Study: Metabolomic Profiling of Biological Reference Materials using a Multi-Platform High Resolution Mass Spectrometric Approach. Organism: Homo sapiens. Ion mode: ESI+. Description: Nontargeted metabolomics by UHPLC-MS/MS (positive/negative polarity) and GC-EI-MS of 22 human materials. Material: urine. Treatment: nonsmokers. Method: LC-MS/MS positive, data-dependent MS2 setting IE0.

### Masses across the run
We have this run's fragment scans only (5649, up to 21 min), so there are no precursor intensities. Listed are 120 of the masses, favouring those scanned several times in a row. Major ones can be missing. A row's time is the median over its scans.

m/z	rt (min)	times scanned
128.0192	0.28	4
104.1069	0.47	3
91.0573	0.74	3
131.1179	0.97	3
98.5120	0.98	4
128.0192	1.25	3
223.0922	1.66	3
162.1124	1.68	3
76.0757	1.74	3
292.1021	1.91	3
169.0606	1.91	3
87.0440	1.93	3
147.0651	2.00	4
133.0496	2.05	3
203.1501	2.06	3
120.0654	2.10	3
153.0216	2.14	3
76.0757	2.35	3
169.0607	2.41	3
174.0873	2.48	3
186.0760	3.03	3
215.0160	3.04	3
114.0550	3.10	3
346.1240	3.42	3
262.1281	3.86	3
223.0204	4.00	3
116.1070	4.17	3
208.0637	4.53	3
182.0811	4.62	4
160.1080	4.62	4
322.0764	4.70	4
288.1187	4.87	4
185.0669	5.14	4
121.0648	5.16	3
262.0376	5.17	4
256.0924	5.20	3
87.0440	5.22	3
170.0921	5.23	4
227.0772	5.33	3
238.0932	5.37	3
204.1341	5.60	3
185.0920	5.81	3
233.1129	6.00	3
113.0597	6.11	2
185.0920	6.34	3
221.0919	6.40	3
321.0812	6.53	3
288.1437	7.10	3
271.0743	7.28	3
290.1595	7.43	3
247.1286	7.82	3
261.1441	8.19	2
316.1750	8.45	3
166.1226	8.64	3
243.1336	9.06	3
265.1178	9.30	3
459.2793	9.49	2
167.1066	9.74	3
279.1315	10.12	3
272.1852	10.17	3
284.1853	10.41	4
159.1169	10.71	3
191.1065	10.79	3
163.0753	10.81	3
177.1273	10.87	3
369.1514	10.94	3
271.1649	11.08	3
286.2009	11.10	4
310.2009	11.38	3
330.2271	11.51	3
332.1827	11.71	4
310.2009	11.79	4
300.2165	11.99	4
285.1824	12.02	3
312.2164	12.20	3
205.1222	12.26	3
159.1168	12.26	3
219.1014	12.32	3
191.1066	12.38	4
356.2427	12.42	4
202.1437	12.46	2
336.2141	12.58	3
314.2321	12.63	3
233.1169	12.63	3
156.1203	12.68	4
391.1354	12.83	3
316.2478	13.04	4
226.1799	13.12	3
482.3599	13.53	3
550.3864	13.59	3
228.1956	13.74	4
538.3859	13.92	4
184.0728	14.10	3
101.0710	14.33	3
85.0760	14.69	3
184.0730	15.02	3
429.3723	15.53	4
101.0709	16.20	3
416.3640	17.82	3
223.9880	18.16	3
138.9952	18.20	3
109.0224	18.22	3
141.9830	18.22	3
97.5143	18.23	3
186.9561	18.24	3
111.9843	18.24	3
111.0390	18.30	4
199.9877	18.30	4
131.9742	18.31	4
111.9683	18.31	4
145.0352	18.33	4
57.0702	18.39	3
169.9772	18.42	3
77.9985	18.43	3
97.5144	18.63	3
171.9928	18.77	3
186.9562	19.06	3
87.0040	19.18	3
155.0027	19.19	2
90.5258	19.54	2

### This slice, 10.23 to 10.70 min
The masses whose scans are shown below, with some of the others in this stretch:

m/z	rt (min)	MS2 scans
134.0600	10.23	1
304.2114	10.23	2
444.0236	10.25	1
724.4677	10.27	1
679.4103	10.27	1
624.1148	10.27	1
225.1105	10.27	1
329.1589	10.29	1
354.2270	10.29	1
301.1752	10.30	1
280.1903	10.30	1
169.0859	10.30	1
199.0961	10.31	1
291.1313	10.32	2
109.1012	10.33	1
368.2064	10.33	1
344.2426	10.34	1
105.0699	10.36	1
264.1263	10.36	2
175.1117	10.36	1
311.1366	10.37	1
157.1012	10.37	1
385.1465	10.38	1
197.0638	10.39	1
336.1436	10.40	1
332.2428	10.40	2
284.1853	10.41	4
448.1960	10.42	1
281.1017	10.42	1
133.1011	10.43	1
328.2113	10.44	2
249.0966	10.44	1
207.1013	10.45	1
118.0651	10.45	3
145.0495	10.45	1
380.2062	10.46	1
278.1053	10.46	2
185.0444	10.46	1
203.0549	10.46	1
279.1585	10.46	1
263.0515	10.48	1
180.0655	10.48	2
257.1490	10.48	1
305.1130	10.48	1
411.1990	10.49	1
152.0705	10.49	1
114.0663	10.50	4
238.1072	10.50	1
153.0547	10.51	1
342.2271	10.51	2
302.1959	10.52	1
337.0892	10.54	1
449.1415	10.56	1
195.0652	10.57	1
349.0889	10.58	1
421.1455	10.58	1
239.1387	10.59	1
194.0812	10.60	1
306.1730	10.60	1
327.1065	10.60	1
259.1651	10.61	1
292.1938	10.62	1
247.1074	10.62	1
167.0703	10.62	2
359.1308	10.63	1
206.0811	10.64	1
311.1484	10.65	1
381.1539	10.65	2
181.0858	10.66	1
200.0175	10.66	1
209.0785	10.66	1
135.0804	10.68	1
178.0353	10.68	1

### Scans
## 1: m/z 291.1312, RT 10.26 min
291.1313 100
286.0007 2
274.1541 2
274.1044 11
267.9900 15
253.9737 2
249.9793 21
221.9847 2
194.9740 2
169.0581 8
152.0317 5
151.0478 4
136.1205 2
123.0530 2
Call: Composition C13H20N2NaO4+; not identified further. This scan alone may not settle the call.

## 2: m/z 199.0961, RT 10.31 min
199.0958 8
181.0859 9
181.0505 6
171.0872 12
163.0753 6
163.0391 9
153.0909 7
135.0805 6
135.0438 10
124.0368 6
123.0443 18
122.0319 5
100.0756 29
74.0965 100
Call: Ion C10H15O4+, likely [M+H]+ of C10H14O4; structure open. Much of the strong signal is not assigned to this ion.

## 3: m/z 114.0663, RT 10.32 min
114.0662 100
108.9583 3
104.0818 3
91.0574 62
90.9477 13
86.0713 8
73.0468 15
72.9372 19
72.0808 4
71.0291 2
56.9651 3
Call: Tentative composition C4H8N3O+. The call may need more than this one scan. Much of the strong signal is not assigned to this ion.

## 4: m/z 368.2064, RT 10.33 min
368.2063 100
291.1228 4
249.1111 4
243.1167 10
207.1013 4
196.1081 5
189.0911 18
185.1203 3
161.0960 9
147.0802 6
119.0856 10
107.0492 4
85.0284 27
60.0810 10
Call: Ion C19H30NO6+, likely [M+H]+ of C19H29NO6; structure open. (p = 0.84). Likely class: Fatty Acyls.
Annotated peaks:
  m/z 368.2063 C19H30NO6+ (precursor)
  m/z 291.1228 C16H19O5+
  m/z 249.1111 C14H17O4+
  m/z 207.1013 C12H15O3+
  m/z 189.0911 C12H13O2+
  m/z 185.1203 C13H15N+•
  m/z 161.0960 C11H13O+
  m/z 147.0802 C10H11O+
  m/z 119.0856 C9H11+
  m/z 107.0492 C7H7O+
  m/z 85.0284 C4H5O2+
  m/z 60.0810 C3H10N+

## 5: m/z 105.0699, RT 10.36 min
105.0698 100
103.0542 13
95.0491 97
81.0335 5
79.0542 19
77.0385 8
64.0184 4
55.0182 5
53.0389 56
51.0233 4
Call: Composition C8H9+; not identified further.

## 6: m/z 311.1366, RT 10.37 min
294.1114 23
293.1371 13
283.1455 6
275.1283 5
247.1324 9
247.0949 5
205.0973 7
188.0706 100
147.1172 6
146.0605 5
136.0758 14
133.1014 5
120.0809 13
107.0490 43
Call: Tentative composition C16H20N2NaO3+. Another ion of the same compound would help confirm this. (p = 0.81).
Annotated peaks:
  m/z 247.1324 C15H19O3+ (loss of CHN2Na)
  m/z 205.0973 C11H13N2O2+
  m/z 188.0706 C11H10NO2+
  m/z 147.1172 C11H15+
  m/z 146.0605 C9H8NO+
  m/z 136.0758 C8H10NO+
  m/z 133.1014 C10H13+
  m/z 120.0809 C8H10N+
  m/z 107.0490 C7H7O+

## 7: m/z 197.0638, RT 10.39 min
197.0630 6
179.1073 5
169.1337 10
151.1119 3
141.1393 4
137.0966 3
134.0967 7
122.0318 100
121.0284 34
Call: Composition C9H10NO4+; not identified further. The selected precursor is its M+1 isotope peak.

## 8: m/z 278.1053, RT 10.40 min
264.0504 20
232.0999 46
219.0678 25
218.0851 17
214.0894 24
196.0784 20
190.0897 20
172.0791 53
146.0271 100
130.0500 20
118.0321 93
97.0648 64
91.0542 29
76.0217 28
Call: Ion C11H20NO5S+, likely [M+H]+ of C11H19NO5S; structure open. (p = 0.98). Likely class: Carboxylic acids and derivatives.
Structure candidates for C11H19NO5S [M+H]+, most likely first:
  6-(2-acetamido-2-carboxyethyl)sulfanylhexanoic acid, CC(=O)NC(CSCCCCCC(=O)O)C(=O)O: 0.12
  CCCC(CC(=O)O)SCC(NC(C)=O)C(=O)O (in silico): 0.12
  none of these: 0.76
Annotated peaks:
  m/z 232.0999 C10H18NO3S+ (loss of CH2O2)
  m/z 219.0678 C9H15O4S+ (loss of C2H5NO)
  m/z 218.0851 C9H16NO3S+ (loss of C2H4O2)
  m/z 214.0894 C10H16NO2S+ (loss of CH2O2 + H2O)
  m/z 196.0784 C10H14NOS+
  m/z 190.0897 C8H16NO2S+ (loss of C3H4O3)
  m/z 172.0791 C8H14NOS+
  m/z 146.0271 C5H8NO2S+
  m/z 130.0500 C5H8NO3+
  m/z 118.0321 C4H8NOS+
  m/z 97.0648 C6H9O+
  m/z 91.0542 C7H7+
  m/z 76.0217 C2H6NS+

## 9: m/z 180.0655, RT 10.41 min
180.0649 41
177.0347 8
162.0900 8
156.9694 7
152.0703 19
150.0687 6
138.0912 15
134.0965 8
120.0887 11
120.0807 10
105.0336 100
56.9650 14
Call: Likely Hippuric acid, O=C(O)CNC(=O)c1ccccc1 (C9H9NO3, [M+H]+). (p = 0.87). Likely class: Benzene and substituted derivatives. This scan alone may not settle the call.
Structure candidates for C9H9NO3 [M+H]+, most likely first:
  Hippuric acid, O=C(O)CNC(=O)c1ccccc1: 0.87
  none of these: 0.13
Annotated peaks:
  m/z 180.0649 C9H10NO3+ (precursor)
  m/z 152.0703 C8H10NO2+ (loss of CO)
  m/z 105.0336 C7H5O+ benzoyl

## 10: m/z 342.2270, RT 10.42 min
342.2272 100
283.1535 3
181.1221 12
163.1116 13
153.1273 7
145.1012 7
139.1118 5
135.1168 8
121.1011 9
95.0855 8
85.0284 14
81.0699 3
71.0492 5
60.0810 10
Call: Lipid: CAR 11:2;O (C18H31NO5, [M+H]+).
Annotated peaks:
  m/z 342.2272 C18H32NO5+ (precursor)
  m/z 283.1535 C15H23O5+ (loss of C3H9N)
  m/z 181.1221 C11H17O2+
  m/z 163.1116 C11H15O+
  m/z 153.1273 C10H17O+
  m/z 145.1012 C11H13+
  m/z 139.1118 C9H15O+
  m/z 135.1168 C10H15+
  m/z 121.1011 C9H13+
  m/z 95.0855 C7H11+
  m/z 85.0284 C4H5O2+
  m/z 81.0699 C6H9+
  m/z 71.0492 C4H7O+
  m/z 60.0810 C3H10N+

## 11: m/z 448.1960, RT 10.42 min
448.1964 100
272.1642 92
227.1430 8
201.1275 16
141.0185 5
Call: Tentative composition C23H30NO8+. (p = 0.87).
Annotated peaks:
  m/z 448.1964 C23H30NO8+ (precursor)
  m/z 272.1642 C17H22NO2+
  m/z 227.1430 C16H19O+
  m/z 201.1275 C14H17O+
  m/z 141.0185 C6H5O4+

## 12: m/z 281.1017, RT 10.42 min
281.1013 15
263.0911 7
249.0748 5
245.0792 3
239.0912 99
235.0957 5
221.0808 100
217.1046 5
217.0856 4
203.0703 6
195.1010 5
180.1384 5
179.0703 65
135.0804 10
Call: Ion C14H17O6+, likely [M+H]+ of C14H16O6; structure open. (p = 0.84).
Annotated peaks:
  m/z 281.1013 C14H17O6+ (precursor)
  m/z 263.0911 C14H15O5+ (loss of H2O)
  m/z 249.0748 C13H13O5+ (loss of CH4O)
  m/z 239.0912 C12H15O5+ (loss of C2H2O)
  m/z 235.0957 C13H15O4+ (loss of CH2O2)
  m/z 221.0808 C12H13O4+ (loss of C2H4O2)
  m/z 203.0703 C12H11O3+ (loss of C2H6O3)
  m/z 195.1010 C11H15O3+ (loss of C3H2O3)
  m/z 179.0703 C10H11O3+
  m/z 135.0804 C9H11O+

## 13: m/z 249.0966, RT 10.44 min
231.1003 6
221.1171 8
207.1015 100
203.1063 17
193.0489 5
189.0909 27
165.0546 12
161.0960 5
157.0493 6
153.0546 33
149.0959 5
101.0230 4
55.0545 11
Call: Tentative composition C10H17O7+. Another ion of the same compound would help confirm this. Much of the strong signal is not assigned to this ion.

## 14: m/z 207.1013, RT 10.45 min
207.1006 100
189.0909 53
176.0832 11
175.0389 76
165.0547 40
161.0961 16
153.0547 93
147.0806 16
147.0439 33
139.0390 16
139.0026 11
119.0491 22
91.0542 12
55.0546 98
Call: Composition C12H15O3+; not identified further. (p = 0.99).
Annotated peaks:
  m/z 207.1006 C12H15O3+ (precursor)
  m/z 189.0909 C12H13O2+ (loss of H2O)
  m/z 176.0832 C11H12O2+•
  m/z 165.0547 C9H9O3+ (loss of C3H6)
  m/z 161.0961 C11H13O+ (loss of CH2O2)
  m/z 153.0547 C8H9O3+ (loss of C4H6)
  m/z 147.0806 C10H11O+ (loss of C2H4O2)
  m/z 147.0439 C9H7O2+ (loss of C3H8O)
  m/z 139.0390 C7H7O3+ (loss of C5H8)
  m/z 119.0491 C8H7O+ (loss of C4H8O2)
  m/z 91.0542 C7H7+
  m/z 55.0546 C4H7+

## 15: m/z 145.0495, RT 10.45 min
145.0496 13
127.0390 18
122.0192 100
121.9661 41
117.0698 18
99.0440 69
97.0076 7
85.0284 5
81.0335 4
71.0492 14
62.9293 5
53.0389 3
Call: Composition C6H9O4+; not identified further.

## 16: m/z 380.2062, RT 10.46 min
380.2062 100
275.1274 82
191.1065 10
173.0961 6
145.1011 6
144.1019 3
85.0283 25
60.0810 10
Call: Composition C20H30NO6+; not identified further. (p = 1.00).
Annotated peaks:
  m/z 380.2062 C20H30NO6+ (precursor)
  m/z 275.1274 C16H19O4+
  m/z 191.1065 C12H15O2+
  m/z 173.0961 C12H13O+
  m/z 145.1011 C11H13+
  m/z 85.0283 C4H5O2+
  m/z 60.0810 C3H10N+

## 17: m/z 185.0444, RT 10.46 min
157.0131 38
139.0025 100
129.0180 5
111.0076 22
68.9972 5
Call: Composition C8H9O5+; not identified further. (p = 1.00).
Structure candidates, most likely first:
  3-ethoxycarbonylpent-2-enedioic acid, CCOC(=O)C(=CC(=O)O)CC(=O)O as [M+H-H2O]+: 0.25
  ethyl 2-(2,5-dioxofuran-3-yl)acetate, CCOC(=O)CC1=CC(=O)OC1=O as [M+H]+: 0.18
  Ethyl aconitate, CCOC(=O)C=C(CC(=O)O)C(=O)O as [M+H-H2O]+: 0.13
  ethyl (2E)-2-(4-hydroxy-5-oxofuran-2-ylidene)acetate, CCOC(=O)C=C1C=C(O)C(=O)O1 as [M+H]+: 0.04
  none of these: 0.40
Annotated peaks:
  m/z 157.0131 C6H5O5+ (loss of C2H4)
  m/z 129.0180 C5H5O4+ (loss of C3H4O)
  m/z 111.0076 C5H3O3+ (loss of C3H6O2)
  m/z 68.9972 C3HO2+

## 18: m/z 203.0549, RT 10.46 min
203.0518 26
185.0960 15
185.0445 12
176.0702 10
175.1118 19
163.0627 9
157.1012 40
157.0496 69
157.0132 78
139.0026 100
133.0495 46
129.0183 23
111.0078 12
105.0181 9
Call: Ion C8H11O6+, likely [M+H]+ of C8H10O6; structure open. (p = 0.91).
Structure candidates for C8H10O6 [M+H]+, most likely first:
  Ethyl aconitate, CCOC(=O)C=C(CC(=O)O)C(=O)O: 0.24
  3-ethoxycarbonylpent-2-enedioic acid, CCOC(=O)C(=CC(=O)O)CC(=O)O: 0.05
  CCOC(=O)CC(=O)CC(=O)C(=O)O (in silico): 0.05
  2-(3-ethoxy-3-oxopropylidene)propanedioic acid, CCOC(=O)CC=C(C(=O)O)C(=O)O: 0.03
  none of these: 0.63
Annotated peaks:
  m/z 185.0445 C8H9O5+ (loss of H2O)
  m/z 157.0496 C7H9O4+ (loss of CH2O2)
  m/z 157.0132 C6H5O5+ (loss of C2H6O)
  m/z 133.0495 C5H9O4+ (loss of C3H2O2)
  m/z 129.0183 C5H5O4+ (loss of C3H6O2)
  m/z 111.0078 C5H3O3+ (loss of C3H8O3)
  m/z 105.0181 C3H5O4+ (loss of C5H6O2)

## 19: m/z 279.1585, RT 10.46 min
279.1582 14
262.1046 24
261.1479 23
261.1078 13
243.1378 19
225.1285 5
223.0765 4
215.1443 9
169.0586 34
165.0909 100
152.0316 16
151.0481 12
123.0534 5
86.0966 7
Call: Ion C16H23O4+, likely [M+H]+ of C16H22O4; structure open. (p = 0.95).
Structure candidates for C16H22O4 [M+H]+, most likely first:
  alpha-Cehc, Cc1c(C)c2c(c(C)c1O)CCC(C)(CCC(=O)O)O2: 0.18
  alpha-tocopheronolactone, Cc1c(C)c(O)c(CCC2(C)CCC(=O)O2)c(C)c1O: 0.09
  C=C1C=C(CCC(C)(O)CCC(=O)O)C(=O)C(C)=C1C: 0.03
  none of these: 0.70
Annotated peaks:
  m/z 279.1582 C16H23O4+ (precursor)
  m/z 261.1479 C16H21O3+ (loss of H2O)
  m/z 243.1378 C16H19O2+ (loss of 2 H2O)
  m/z 165.0909 C10H13O2+

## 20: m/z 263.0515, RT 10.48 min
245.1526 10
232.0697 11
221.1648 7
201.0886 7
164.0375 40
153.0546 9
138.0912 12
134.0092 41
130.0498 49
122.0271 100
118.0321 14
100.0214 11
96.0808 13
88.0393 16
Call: Precursor loses C5H7NO3 to 134.0092. Tentative formulas, best first: C9H15N2O3S2+ 0.67. If right, neutral C9H14N2O3S2, [M+H]+. Under C9H15N2O3S2+: assigned ions: 164.0375 C5H10NO3S+, 153.0546 C8H9O3+, 138.0912 C8H12NO+, 134.0092 C4H8NS2+, 130.0498 C5H8NO3+, 122.0271 C3H8NO2S+, 118.0321 C4H8NOS+, 100.0214 C4H6NS+, 96.0808 C6H10N+, 88.0393 C3H6NO2+. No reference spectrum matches.

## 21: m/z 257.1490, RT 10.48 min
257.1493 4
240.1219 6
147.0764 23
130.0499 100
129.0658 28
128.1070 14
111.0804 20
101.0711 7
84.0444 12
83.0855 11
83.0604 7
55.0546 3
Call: Ion C12H21N2O4+, likely [M+H]+ of C12H20N2O4; structure open. (p = 0.74). Likely class: Carboxylic acids and derivatives.
Structure candidates for C12H20N2O4 [M+H]+, most likely first:
  N(2)-[(2E)-3-methylhex-2-enoyl]-glutamine, CCCC(C)=CC(=O)NC(CCC(N)=O)C(=O)O: 0.17
  5-amino-2-(hept-2-enoylamino)-5-oxopentanoic acid, CCCCC=CC(=O)NC(CCC(N)=O)C(=O)O (in silico): 0.06
  none of these: 0.77
Annotated peaks:
  m/z 257.1493 C12H21N2O4+ (precursor)
  m/z 147.0764 C5H11N2O3+
  m/z 130.0499 C5H8NO3+
  m/z 129.0658 C5H9N2O2+
  m/z 128.1070 C7H14NO+
  m/z 111.0804 C7H11O+
  m/z 101.0711 C4H9N2O+
  m/z 84.0444 C4H6NO+
  m/z 83.0855 C6H11+
  m/z 83.0604 C4H7N2+

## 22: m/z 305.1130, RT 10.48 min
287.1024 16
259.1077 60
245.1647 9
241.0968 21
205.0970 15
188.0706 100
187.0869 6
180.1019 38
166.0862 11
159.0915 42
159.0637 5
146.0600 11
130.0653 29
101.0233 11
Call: Level 2: 2-(3-carboxypropanoylamino)-3-indol-3-ylpropanoic acid | C15H16N2O5 | [M+H]+ | c1cccc2[nH]cc(CC(NC(=O)CCC(=O)O)C(=O)O)c12. Compound class: Carboxylic acids and derivatives.
Annotated peaks:
  m/z 287.1024 C15H15N2O4+ (loss of H2O)
  m/z 259.1077 C14H15N2O3+ (loss of CH2O2)
  m/z 241.0968 C14H13N2O2+ (loss of CH2O2 + H2O)
  m/z 205.0970 C11H13N2O2+
  m/z 188.0706 C11H10NO2+
  m/z 187.0869 C11H11N2O+
  m/z 159.0915 C10H11N2+ tryptophan immonium
  m/z 146.0600 C9H8NO+
  m/z 130.0653 C9H8N+ indolylmethyl (quinolinium)
  m/z 101.0233 C4H5O3+

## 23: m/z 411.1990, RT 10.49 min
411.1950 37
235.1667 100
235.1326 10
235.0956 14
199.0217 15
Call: Ion C19H32NaO8+, likely [M+Na]+ of C19H32O8; structure open. (p = 0.96).
Annotated peaks:
  m/z 411.1950 C19H32NaO8+ (precursor)
  m/z 235.1667 C13H24NaO2+
  m/z 235.1326 C14H19O3+
  m/z 199.0217 C6H8NaO6+

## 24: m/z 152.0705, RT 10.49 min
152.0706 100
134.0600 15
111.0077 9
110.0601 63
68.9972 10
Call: Composition C8H10NO2+; not identified further. (p = 1.00).
Annotated peaks:
  m/z 152.0706 C8H10NO2+ (precursor)
  m/z 134.0600 C8H8NO+ (loss of H2O)
  m/z 110.0601 C6H8NO+ (loss of C2H2O)
  m/z 68.9972 C3HO2+ (loss of C5H9N)

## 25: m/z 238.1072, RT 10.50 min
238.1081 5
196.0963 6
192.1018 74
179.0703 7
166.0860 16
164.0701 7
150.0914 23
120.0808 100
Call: Ion C12H16NO4+, likely [M+H]+ of C12H15NO4; structure open. (p = 0.96). Likely class: Carboxylic acids and derivatives.
Structure candidates for C12H15NO4 [M+H]+, most likely first:
  N-lactoyl-phenylalanine, CC(O)C(=O)NC(Cc1ccccc1)C(=O)O: 0.21
  none of these: 0.79
Annotated peaks:
  m/z 238.1081 C12H16NO4+ (precursor)
  m/z 196.0963 C10H14NO3+ (loss of C2H2O)
  m/z 192.1018 C11H14NO2+ (loss of CH2O2)
  m/z 179.0703 C10H11O3+ (loss of C2H5NO)
  m/z 166.0860 C9H12NO2+ (loss of C3H4O2)
  m/z 164.0701 C9H10NO2+ (loss of C3H6O2)
  m/z 150.0914 C9H12NO+ (loss of C3H4O3)
  m/z 120.0808 C8H10N+

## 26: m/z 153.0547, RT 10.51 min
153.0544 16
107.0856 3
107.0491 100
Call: Composition C8H9O3+; not identified further. (p = 1.00).
Annotated peaks:
  m/z 153.0544 C8H9O3+ (precursor)
  m/z 107.0491 C7H7O+ (loss of CH2O2)

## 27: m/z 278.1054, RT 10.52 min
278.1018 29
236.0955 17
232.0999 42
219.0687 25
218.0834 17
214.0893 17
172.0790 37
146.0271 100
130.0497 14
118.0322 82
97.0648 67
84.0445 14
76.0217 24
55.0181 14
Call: Ion C11H20NO5S+, likely [M+H]+ of C11H19NO5S; structure open. (p = 0.99). Likely class: Carboxylic acids and derivatives.
Structure candidates for C11H19NO5S [M+H]+, most likely first:
  6-(2-acetamido-2-carboxyethyl)sulfanylhexanoic acid, CC(=O)NC(CSCCCCCC(=O)O)C(=O)O: 0.12
  CCCC(CC(=O)O)SCC(NC(C)=O)C(=O)O (in silico): 0.12
  none of these: 0.76
Annotated peaks:
  m/z 236.0955 C9H18NO4S+ (loss of C2H2O)
  m/z 232.0999 C10H18NO3S+ (loss of CH2O2)
  m/z 219.0687 C9H15O4S+ (loss of C2H5NO)
  m/z 214.0893 C10H16NO2S+ (loss of CH2O2 + H2O)
  m/z 172.0790 C8H14NOS+
  m/z 146.0271 C5H8NO2S+
  m/z 130.0497 C5H8NO3+
  m/z 118.0322 C4H8NOS+
  m/z 97.0648 C6H9O+
  m/z 84.0445 C4H6NO+
  m/z 76.0217 C2H6NS+
  m/z 55.0181 C3H3O+

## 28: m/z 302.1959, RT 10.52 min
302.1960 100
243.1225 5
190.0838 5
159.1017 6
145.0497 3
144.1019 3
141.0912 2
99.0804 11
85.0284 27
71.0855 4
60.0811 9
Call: acylcarnitine; CAR 8:1;O; C15H27NO5; [M+H]+.
Annotated peaks:
  m/z 302.1960 C15H28NO5+ (precursor)
  m/z 243.1225 C12H19O5+ (loss of C3H9N)
  m/z 159.1017 C8H15O3+
  m/z 145.0497 C6H9O4+
  m/z 144.1019 C7H14NO2+
  m/z 141.0912 C8H13O2+
  m/z 99.0804 C6H11O+
  m/z 85.0284 C4H5O2+
  m/z 71.0855 C5H11+
  m/z 60.0811 C3H10N+

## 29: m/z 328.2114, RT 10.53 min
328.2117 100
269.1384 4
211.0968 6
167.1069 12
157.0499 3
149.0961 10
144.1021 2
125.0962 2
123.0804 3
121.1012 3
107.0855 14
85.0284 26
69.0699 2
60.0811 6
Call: [M+H]+ of CAR 10:2;O, C17H29NO5 (rule-based lipid annotation). The places of the oxygens and of any double bond are not determined.
Annotated peaks:
  m/z 328.2117 C17H30NO5+ (precursor)
  m/z 269.1384 C14H21O5+ (loss of C3H9N)
  m/z 211.0968 C11H15O4+
  m/z 167.1069 C10H15O2+
  m/z 157.0499 C7H9O4+
  m/z 149.0961 C10H13O+
  m/z 144.1021 C7H14NO2+
  m/z 125.0962 C8H13O+
  m/z 123.0804 C8H11O+
  m/z 121.1012 C9H13+
  m/z 107.0855 C8H11+
  m/z 85.0284 C4H5O2+
  m/z 69.0699 C5H9+
  m/z 60.0811 C3H10N+

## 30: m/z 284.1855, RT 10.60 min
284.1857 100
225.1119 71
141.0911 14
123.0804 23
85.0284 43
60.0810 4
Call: [M+H]+ of CAR 8:2, C15H25NO4 (rule-based lipid annotation).
Annotated peaks:
  m/z 284.1857 C15H26NO4+ (precursor)
  m/z 225.1119 C12H17O4+ (loss of C3H9N)
  m/z 141.0911 C8H13O2+
  m/z 123.0804 C8H11O+
  m/z 85.0284 C4H5O2+
  m/z 60.0810 C3H10N+

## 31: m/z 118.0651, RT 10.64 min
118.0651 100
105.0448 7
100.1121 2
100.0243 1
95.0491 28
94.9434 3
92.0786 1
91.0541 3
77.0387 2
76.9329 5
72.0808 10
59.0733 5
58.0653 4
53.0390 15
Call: Composition C8H8N+; not identified further. Possibly formed in the source.

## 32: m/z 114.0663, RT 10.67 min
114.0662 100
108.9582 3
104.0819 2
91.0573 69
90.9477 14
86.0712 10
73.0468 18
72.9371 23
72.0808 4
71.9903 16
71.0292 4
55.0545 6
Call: Tentative composition C4H8N3O+. The call may need more than this one scan. Much of the strong signal is not assigned to this ion.

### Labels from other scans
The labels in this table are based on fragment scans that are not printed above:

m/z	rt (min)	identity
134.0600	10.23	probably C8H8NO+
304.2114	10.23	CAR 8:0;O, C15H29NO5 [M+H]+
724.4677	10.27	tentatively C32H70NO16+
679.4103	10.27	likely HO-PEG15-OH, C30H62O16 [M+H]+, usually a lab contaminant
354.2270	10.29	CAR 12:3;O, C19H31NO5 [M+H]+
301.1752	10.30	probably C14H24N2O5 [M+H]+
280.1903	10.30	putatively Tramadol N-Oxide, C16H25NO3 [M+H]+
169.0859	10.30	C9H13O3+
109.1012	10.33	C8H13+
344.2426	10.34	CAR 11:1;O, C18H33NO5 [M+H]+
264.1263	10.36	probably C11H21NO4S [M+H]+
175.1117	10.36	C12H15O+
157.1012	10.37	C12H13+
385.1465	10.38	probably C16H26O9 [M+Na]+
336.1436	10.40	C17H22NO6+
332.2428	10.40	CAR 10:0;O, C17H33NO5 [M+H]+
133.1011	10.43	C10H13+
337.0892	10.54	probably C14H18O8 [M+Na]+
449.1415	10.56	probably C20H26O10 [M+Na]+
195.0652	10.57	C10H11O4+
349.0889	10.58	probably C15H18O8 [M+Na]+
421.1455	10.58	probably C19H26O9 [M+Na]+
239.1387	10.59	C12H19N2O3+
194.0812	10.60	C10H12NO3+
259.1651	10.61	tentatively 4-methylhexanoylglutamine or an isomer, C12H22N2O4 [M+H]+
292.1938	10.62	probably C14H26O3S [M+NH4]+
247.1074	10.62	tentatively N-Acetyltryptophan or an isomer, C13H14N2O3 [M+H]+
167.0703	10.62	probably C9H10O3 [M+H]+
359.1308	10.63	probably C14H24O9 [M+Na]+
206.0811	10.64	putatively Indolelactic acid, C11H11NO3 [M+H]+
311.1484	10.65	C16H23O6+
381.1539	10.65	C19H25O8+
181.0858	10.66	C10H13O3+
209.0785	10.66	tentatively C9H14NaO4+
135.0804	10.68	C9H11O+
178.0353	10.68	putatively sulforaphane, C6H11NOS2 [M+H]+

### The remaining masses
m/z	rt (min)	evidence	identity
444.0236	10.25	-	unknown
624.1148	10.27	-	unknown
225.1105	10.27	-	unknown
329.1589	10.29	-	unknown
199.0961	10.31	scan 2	probably C10H14O4 [M+H]+ (the spectrum may be mixed)
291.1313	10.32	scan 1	probably C13H20N2NaO4+
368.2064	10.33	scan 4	probably C19H29NO6 [M+H]+
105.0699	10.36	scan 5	probably C8H9+
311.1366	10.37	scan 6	tentatively C16H20N2NaO3+
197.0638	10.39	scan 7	perhaps an isotope peak of C9H10NO4+
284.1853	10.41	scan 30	CAR 8:2, C15H25NO4 [M+H]+
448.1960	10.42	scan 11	tentatively C23H30NO8+
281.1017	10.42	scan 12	probably C14H16O6 [M+H]+
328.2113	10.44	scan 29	CAR 10:2;O, C17H29NO5 [M+H]+
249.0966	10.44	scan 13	tentatively C10H17O7+ (the spectrum may be mixed)
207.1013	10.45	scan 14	C12H15O3+
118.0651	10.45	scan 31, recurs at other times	probably C8H8N+ (perhaps background, or a peak's tail)
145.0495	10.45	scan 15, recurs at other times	probably C6H9O4+ (perhaps background, or a peak's tail)
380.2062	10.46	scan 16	C20H30NO6+
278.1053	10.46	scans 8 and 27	probably C11H19NO5S [M+H]+
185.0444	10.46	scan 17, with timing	probably [M+H-H2O]+ of the molecule that gives 203.0549 (C8H10O6)
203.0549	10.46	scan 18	probably C8H10O6 [M+H]+
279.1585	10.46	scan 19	probably C16H22O4 [M+H]+
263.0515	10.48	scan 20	unknown
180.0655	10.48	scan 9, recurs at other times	likely Hippuric acid, C9H9NO3 [M+H]+ (perhaps background, or a peak's tail)
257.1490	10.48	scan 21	probably C12H20N2O4 [M+H]+
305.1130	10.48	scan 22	putatively 2-(3-carboxypropanoylamino)-3-indol-3-ylpropanoic acid, C15H16N2O5 [M+H]+
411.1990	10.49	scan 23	probably C19H32O8 [M+Na]+
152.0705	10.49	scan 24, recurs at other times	C8H10NO2+ (perhaps background, or a peak's tail)
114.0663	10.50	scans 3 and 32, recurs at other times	tentatively C4H8N3O+ (the spectrum may be mixed) (perhaps background, or a peak's tail)
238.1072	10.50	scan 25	probably C12H15NO4 [M+H]+
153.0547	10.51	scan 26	C8H9O3+
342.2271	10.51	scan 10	CAR 11:2;O, C18H31NO5 [M+H]+
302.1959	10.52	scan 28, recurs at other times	CAR 8:1;O, C15H27NO5 [M+H]+ (perhaps background, or a peak's tail)
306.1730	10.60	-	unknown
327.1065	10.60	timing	probably [M+H]+ of the molecule that gives 349.0889 (C15H18O8)
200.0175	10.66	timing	probably [M+Na]+ of the molecule that gives 178.0353 (putatively sulforaphane)

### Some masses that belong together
- At 10.46 min, 2 masses probably come from one molecule, C8H10O6: 203.0549 [M+H]+ and 185.0444 [M+H-H2O]+.
- At 10.58 min, 2 masses probably come from one molecule, C15H18O8: 349.0889 [M+Na]+ and 327.1065 [M+H]+.
- At 10.68 min, 2 masses probably come from one molecule, putatively sulforaphane (C6H11NOS2): 178.0353 [M+H]+ and 200.0175 [M+Na]+.